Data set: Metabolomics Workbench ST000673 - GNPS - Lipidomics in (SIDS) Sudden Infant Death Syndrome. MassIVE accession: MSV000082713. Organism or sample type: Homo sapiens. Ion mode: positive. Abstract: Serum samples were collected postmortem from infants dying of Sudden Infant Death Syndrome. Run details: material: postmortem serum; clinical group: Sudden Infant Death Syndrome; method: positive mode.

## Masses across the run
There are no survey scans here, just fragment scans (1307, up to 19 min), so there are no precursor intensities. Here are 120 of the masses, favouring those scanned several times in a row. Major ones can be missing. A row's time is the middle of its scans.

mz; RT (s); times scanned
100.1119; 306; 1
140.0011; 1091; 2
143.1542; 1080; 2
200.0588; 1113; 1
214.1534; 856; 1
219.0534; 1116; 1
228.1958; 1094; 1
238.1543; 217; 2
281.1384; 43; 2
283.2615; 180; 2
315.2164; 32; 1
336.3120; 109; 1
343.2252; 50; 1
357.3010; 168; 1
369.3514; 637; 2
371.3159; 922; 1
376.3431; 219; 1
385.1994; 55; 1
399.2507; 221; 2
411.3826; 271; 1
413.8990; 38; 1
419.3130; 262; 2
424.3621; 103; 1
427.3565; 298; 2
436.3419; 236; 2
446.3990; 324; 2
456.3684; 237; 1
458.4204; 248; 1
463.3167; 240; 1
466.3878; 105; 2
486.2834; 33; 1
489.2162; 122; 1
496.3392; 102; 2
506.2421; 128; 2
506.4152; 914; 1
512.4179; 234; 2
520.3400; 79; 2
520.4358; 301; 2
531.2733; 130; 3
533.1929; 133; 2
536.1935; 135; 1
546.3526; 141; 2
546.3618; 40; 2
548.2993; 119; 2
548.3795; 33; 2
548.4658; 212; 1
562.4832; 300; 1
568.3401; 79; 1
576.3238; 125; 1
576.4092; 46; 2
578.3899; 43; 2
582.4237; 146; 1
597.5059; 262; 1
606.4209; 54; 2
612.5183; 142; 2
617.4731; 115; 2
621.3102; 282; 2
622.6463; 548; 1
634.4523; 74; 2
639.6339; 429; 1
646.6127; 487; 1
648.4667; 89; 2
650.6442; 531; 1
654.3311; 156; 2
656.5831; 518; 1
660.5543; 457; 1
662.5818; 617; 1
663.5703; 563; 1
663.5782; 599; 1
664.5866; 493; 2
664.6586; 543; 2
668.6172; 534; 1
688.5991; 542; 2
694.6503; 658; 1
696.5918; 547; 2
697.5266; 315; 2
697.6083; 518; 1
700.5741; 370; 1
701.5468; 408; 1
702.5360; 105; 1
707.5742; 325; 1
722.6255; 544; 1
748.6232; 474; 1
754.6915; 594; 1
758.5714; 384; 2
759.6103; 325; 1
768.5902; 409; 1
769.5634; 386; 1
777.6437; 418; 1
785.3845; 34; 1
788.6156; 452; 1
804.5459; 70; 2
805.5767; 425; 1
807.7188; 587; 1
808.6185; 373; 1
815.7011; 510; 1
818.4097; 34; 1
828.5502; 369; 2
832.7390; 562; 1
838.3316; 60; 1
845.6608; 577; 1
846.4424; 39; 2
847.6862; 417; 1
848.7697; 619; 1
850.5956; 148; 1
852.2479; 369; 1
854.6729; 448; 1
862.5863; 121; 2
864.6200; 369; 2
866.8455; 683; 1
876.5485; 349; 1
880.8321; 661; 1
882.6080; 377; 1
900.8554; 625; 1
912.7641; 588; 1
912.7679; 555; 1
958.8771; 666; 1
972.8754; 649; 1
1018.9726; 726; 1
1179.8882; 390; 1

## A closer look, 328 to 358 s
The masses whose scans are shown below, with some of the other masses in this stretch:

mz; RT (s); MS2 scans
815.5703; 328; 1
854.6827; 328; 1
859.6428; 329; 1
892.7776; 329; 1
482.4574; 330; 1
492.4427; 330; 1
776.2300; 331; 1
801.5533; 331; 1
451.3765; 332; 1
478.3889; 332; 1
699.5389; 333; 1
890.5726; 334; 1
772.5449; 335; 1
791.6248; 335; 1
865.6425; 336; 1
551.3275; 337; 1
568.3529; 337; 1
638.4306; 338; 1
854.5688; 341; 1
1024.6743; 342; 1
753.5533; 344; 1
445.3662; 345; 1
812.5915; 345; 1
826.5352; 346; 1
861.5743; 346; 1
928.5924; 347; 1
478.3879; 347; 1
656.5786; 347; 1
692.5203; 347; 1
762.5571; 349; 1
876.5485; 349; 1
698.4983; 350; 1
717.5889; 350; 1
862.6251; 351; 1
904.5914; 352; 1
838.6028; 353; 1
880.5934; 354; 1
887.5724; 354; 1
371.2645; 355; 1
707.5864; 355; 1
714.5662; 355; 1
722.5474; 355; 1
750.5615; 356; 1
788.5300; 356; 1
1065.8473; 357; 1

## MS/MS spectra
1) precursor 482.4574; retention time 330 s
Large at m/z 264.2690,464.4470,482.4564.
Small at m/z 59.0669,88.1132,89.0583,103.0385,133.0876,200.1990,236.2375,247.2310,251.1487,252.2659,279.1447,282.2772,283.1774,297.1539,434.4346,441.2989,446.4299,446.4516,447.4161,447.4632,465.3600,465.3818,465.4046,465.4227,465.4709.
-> Level 3: Cer 18:1;O2/12:0 | C30H59NO3 | [M+H]+.
Peaks: 236.2375 = C16H30N+; 264.2690 = C18H34N+; 464.4470 = C30H58NO2+; 482.4564 = C30H60NO3+ precursor

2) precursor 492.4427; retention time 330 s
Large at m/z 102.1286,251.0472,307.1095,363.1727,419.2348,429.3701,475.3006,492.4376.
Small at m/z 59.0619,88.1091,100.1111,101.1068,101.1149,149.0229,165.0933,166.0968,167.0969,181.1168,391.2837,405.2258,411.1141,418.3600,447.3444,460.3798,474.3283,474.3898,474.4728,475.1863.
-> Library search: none. Formula: undetermined. Fragments with one fitting formula: 166.0968 C8H12N3O+, 102.1286 C6H16N+.

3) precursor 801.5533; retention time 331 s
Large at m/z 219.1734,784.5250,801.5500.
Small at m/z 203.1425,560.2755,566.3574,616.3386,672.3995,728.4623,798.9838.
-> [M+NH4]+ of C48H69N3O6; best candidate, uncertain: Irganox 3114, CC(C)(C)c1cc(Cn2c(=O)n(Cc3cc(C(C)(C)C)c(O)c(C(C)(C)C)c3)c(=O)n(Cc3cc(C(C)(C)C)c(O)c(C(C)(C)C)c3)c2=O)cc(C(C)(C)C)c1O. Class: Benzene and substituted derivatives.
Peaks: 203.1425 = C14H19O+; 728.4623 = C44H62N3O6+; 784.5250 = C48H70N3O6+; 801.5500 = C48H73N4O6+ precursor
Ranked candidates for C48H69N3O6 [M+NH4]+: Irganox 3114, CC(C)(C)c1cc(Cn2c(=O)n(Cc3cc(C(C)(C)C)c(O)c(C(C)(C)C)c3)c(=O)n(Cc3cc(C(C)(C)C)c(O)c(C(C)(C)C)c3)c2=O)cc(C(C)(C)C)c1O, p=0.66; none of these, p=0.34

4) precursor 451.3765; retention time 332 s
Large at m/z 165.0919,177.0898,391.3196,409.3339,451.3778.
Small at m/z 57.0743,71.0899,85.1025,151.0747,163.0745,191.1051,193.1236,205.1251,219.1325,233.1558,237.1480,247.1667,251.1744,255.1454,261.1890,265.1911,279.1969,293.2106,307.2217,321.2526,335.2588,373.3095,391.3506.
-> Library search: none. Ranked ion formulas (unconfirmed): C28H51O4+, score 0.39. Fragments with one fitting formula: 165.0919 C10H13O2+.

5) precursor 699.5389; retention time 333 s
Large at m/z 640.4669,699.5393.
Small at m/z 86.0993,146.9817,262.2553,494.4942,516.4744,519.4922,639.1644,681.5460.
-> C37H77N2NaO6P+; most likely C37H77N2O6P as [M+Na]+. No structure assigned.
Peaks: 516.4744 = C32H63NNaO2+; 640.4669 = C34H68NNaO6P+; 699.5393 = C37H77N2NaO6P+ precursor

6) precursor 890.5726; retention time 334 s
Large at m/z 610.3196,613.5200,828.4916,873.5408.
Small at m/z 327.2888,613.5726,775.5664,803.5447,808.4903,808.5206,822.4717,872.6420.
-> PI 37:4, C46H81O13P, [M+NH4]+; phosphatidylinositol by its class-specific fragments. Only the total of carbons and double bonds is known.
Peaks: 327.2888 = C20H39O3+; 613.5200 = C40H69O4+

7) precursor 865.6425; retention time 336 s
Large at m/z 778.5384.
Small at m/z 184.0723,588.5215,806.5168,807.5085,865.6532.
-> C49H90N2O8P+; most likely C49H86NO8P as [M+NH4]+. No structure assigned.
Peaks: 778.5384 = C44H77NO8P+; 865.6532 = C49H90N2O8P+ precursor

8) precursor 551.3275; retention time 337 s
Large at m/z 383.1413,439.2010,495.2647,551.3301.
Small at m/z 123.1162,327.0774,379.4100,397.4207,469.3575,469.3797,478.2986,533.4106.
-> [M+H]+ of C34H47O4P; best candidate, uncertain: bis(2,4-ditert-butylphenyl) phenyl phosphate, CC(C)(C)c1ccc(OP(=O)(Oc2ccccc2)Oc2ccc(C(C)(C)C)cc2C(C)(C)C)c(C(C)(C)C)c1. Class: Organic phosphoric acids and derivatives.
Peaks: 327.0774 = C18H16O4P+; 383.1413 = C22H24O4P+; 439.2010 = C26H32O4P+; 495.2647 = C30H40O4P+; 551.3301 = C34H48O4P+ precursor
Ranked candidates for C34H47O4P [M+H]+: bis(2,4-ditert-butylphenyl) phenyl phosphate, CC(C)(C)c1ccc(OP(=O)(Oc2ccccc2)Oc2ccc(C(C)(C)C)cc2C(C)(C)C)c(C(C)(C)C)c1, p=0.55; none of these, p=0.45

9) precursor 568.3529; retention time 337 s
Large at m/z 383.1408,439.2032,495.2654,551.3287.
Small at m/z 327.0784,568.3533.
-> Appears at about the same time as scan 8, and the two masses fit one molecule, C34H47O4P, as [M+H]+ there and [M+NH4]+ here. The ion is then C34H51NO4P+.
Peaks: 327.0784 = C18H16O4P+; 383.1408 = C22H24O4P+; 439.2032 = C26H32O4P+; 495.2654 = C30H40O4P+; 551.3287 = C34H48O4P+; 568.3533 = C34H51NO4P+ precursor
Ranked candidates for C34H47O4P [M+NH4]+: bis(2,4-ditert-butylphenyl) phenyl phosphate, CC(C)(C)c1ccc(OP(=O)(Oc2ccccc2)Oc2ccc(C(C)(C)C)cc2C(C)(C)C)c(C(C)(C)C)c1, p=0.22; CC(C)(C)c1ccc(OP(=O)(Oc2ccc(C(C)(C)C)cc2)Oc2ccc(C(C)(C)C)cc2C(C)(C)C)cc1 (in silico), p=0.12; none of these, p=0.66

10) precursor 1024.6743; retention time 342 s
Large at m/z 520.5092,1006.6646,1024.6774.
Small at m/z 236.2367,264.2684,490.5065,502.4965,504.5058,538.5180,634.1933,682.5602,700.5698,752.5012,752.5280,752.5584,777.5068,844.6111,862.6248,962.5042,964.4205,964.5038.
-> C52H98NO18+; most likely C52H97NO18 as [M+H]+. No structure assigned. Class: Sphingolipids.
Peaks: 264.2684 = C18H34N+; 502.4965 = C34H64NO+; 682.5602 = C40H76NO7+; 700.5698 = C40H78NO8+; 862.6248 = C46H88NO13+; 1006.6646 = C52H96NO17+; 1024.6774 = C52H98NO18+ precursor
Ranked candidates for C52H97NO18 [M+H]+: CCCCCCCCCCCCCC=CC(O)C(COC1OC(CO)C(OC2OC(CO)C(OC3OC(CO)C(O)C(O)C3O)C(O)C2O)C(O)C1O)NC(=O)CCCCCCCCCCCCCCC, p=0.27; iGb3Cer d18:1/16:0, CCCCCCCCCCCCCC=CC(O)C(COC1OC(CO)C(OC2OC(CO)C(O)C(OC3OC(CO)C(O)C(O)C3O)C2O)C(O)C1O)NC(=O)CCCCCCCCCCCCCCC, p=0.07; CCCCCCCCCCCCCC=CC(O)C(COC1OC(COC2OC(COC3OC(CO)C(O)C(O)C3O)C(O)C(O)C2O)C(O)C(O)C1O)NC(=O)CCCCCCCCCCCCCCC, p=0.04; none of these, p=0.62

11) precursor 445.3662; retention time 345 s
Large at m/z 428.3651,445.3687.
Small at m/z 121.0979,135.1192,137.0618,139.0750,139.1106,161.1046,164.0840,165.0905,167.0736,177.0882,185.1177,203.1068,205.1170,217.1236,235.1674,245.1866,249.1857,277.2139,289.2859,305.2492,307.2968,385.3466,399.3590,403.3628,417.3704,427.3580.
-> Ion formula probably C29H49O3+.
Peaks: 139.0750 = C8H11O2+; 165.0905 = C10H13O2+; 185.1177 = C10H17O3+; 203.1068 = C13H15O2+; 249.1857 = C16H25O2+; 385.3466 = C27H45O+; 427.3580 = C29H47O2+; 428.3651 = C29H48O2+•; 445.3687 = C29H49O3+ precursor

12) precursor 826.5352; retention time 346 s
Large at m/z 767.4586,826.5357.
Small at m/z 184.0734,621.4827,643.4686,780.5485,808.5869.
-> C46H78NNaO8P+; most likely C46H78NO8P as [M+Na]+. No structure assigned. Class: Glycerophospholipids.
Peaks: 767.4586 = C43H69NaO8P+; 826.5357 = C46H78NNaO8P+ precursor

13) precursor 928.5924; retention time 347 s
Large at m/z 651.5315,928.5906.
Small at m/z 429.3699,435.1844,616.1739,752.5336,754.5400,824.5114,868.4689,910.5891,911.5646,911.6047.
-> PI 40:6, C49H83O13P, [M+NH4]+; phosphatidylinositol by its class-specific fragments.
Peaks: 911.5646 = C49H84O13P+; 928.5906 = C49H87NO13P+ precursor

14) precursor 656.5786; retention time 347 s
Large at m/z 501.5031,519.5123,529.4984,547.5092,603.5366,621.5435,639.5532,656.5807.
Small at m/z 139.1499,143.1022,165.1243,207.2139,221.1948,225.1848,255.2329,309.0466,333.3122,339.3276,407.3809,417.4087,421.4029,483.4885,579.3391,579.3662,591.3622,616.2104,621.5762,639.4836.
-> Tentatively the lipid FA 39:2;O4 (C39H74O6, [M+NH4]+).
Peaks: 519.5123 = C35H67O2+; 529.4984 = C36H65O2+; 547.5092 = C36H67O3+; 603.5366 = C39H71O4+; 621.5435 = C39H73O5+; 639.5532 = C39H75O6+; 656.5807 = C39H78NO6+ precursor

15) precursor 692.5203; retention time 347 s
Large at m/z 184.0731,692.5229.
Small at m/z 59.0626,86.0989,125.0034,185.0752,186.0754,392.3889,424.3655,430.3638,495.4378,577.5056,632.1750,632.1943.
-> Level 3: PC 29:0 | C37H74NO8P | [M+H]+. Sum composition; the individual chains are not resolved.
Peaks: 184.0731 = C5H15NO4P+; 392.3889 = C26H50NO+; 692.5229 = C37H75NO8P+ precursor

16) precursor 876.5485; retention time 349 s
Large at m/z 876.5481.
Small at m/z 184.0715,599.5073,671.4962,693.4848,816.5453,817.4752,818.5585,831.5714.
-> C50H80NNaO8P+; most likely C50H80NO8P as [M+Na]+. No structure assigned. Class: Glycerophospholipids.
Peaks: 817.4752 = C47H71NaO8P+; 876.5481 = C50H80NNaO8P+ precursor

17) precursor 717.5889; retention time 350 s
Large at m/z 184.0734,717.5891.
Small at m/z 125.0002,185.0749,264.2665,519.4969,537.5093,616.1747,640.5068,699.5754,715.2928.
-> Fragments are those of a sphingomyelin. Mass fits SM 35:1;O2, C40H81N2O6P, as [M+H]+. Sum composition; the individual chains are not resolved.
Peaks: 184.0734 = C5H15NO4P+; 717.5891 = C40H82N2O6P+ precursor

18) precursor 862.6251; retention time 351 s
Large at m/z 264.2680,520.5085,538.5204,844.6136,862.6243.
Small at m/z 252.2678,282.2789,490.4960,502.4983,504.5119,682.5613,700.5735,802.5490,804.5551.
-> Tentatively the lipid Hex2Cer 34:1;O2 (C46H87NO13, [M+H]+).
Peaks: 264.2680 = C18H34N+; 502.4983 = C34H64NO+; 520.5085 = C34H66NO2+; 538.5204 = C34H68NO3+; 682.5613 = C40H76NO7+; 844.6136 = C46H86NO12+; 862.6243 = C46H88NO13+ precursor

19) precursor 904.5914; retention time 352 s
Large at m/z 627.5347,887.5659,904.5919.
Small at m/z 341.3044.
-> C47H87NO13P+; most likely C47H83O13P as [M+NH4]+. No structure assigned. Class: Glycerophospholipids.
Peaks: 341.3044 = C21H41O3+; 627.5347 = C41H71O4+; 887.5659 = C47H84O13P+; 904.5919 = C47H87NO13P+ precursor

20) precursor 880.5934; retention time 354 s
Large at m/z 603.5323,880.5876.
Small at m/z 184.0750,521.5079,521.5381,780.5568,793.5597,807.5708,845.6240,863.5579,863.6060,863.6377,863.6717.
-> phosphatidylinositol; PI 36:2; C45H83O13P; [M+NH4]+. Only the total of carbons and double bonds is known.
Peaks: 603.5323 = C39H71O4+; 880.5876 = C45H87NO13P+ precursor

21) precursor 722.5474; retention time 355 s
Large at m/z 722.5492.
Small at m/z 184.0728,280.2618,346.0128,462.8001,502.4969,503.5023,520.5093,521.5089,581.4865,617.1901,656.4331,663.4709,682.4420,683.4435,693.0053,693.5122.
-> Ion formula probably C40H78NNaO6P+. This ion alone may not settle the call.
Peaks: 280.2618 = C16H35NNaO+; 663.4709 = C37H69NaO6P+; 722.5492 = C40H78NNaO6P+ precursor

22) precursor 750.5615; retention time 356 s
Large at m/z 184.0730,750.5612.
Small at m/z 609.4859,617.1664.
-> Tentatively the lipid PS O-34:0 (C40H80NO9P, [M+H]+).
Peaks: 184.0730 = C5H15NO4P+; 609.4859 = C33H70O7P+; 750.5612 = C40H81NO9P+ precursor

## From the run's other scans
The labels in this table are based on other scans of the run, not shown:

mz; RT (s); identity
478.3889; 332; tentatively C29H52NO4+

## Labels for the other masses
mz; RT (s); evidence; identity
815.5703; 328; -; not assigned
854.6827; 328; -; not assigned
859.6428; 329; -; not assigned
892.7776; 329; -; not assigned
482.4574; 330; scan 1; Cer 18:1;O2/12:0, C30H59NO3 [M+H]+
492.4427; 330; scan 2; not assigned
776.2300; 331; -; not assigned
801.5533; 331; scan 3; tentatively Irganox 3114, C48H69N3O6 [M+NH4]+, usually a lab contaminant
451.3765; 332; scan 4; not assigned
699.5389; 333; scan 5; probably C37H77N2O6P [M+Na]+
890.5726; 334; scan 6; PI 37:4, C46H81O13P [M+NH4]+
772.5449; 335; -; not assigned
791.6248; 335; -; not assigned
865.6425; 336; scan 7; probably C49H86NO8P [M+NH4]+
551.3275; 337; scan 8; tentatively bis(2,4-ditert-butylphenyl) phenyl phosphate, C34H47O4P [M+H]+, usually a lab contaminant
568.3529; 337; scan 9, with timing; probably [M+NH4]+ of the molecule that gives 551.3275 (tentatively bis(2,4-ditert-butylphenyl) phenyl phosphate), usually a lab contaminant
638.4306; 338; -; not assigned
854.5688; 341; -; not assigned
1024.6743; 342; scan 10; probably C52H97NO18 [M+H]+
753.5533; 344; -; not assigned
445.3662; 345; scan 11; tentatively C29H49O3+
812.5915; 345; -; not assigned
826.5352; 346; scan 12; probably C46H78NO8P [M+Na]+
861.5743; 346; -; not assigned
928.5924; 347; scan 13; PI 40:6, C49H83O13P [M+NH4]+
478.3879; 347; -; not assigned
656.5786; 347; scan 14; tentatively FA 39:2;O4, C39H74O6 [M+NH4]+
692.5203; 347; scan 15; PC 29:0, C37H74NO8P [M+H]+
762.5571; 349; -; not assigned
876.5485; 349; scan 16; probably C50H80NO8P [M+Na]+
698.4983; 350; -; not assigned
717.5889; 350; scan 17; SM 35:1;O2, C40H81N2O6P [M+H]+
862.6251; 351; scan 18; tentatively Hex2Cer 34:1;O2, C46H87NO13 [M+H]+
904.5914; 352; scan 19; probably C47H83O13P [M+NH4]+
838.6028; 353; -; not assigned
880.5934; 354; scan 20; PI 36:2, C45H83O13P [M+NH4]+
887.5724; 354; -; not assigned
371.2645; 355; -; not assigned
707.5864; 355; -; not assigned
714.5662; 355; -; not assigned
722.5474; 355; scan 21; tentatively C40H78NNaO6P+
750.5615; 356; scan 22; tentatively PS O-34:0, C40H80NO9P [M+H]+
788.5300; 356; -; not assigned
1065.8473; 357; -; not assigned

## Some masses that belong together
- At 337 s, 2 masses probably come from one molecule, tentatively bis(2,4-ditert-butylphenyl) phenyl phosphate (C34H47O4P), usually a lab contaminant: 551.3275 [M+H]+ and 568.3529 [M+NH4]+.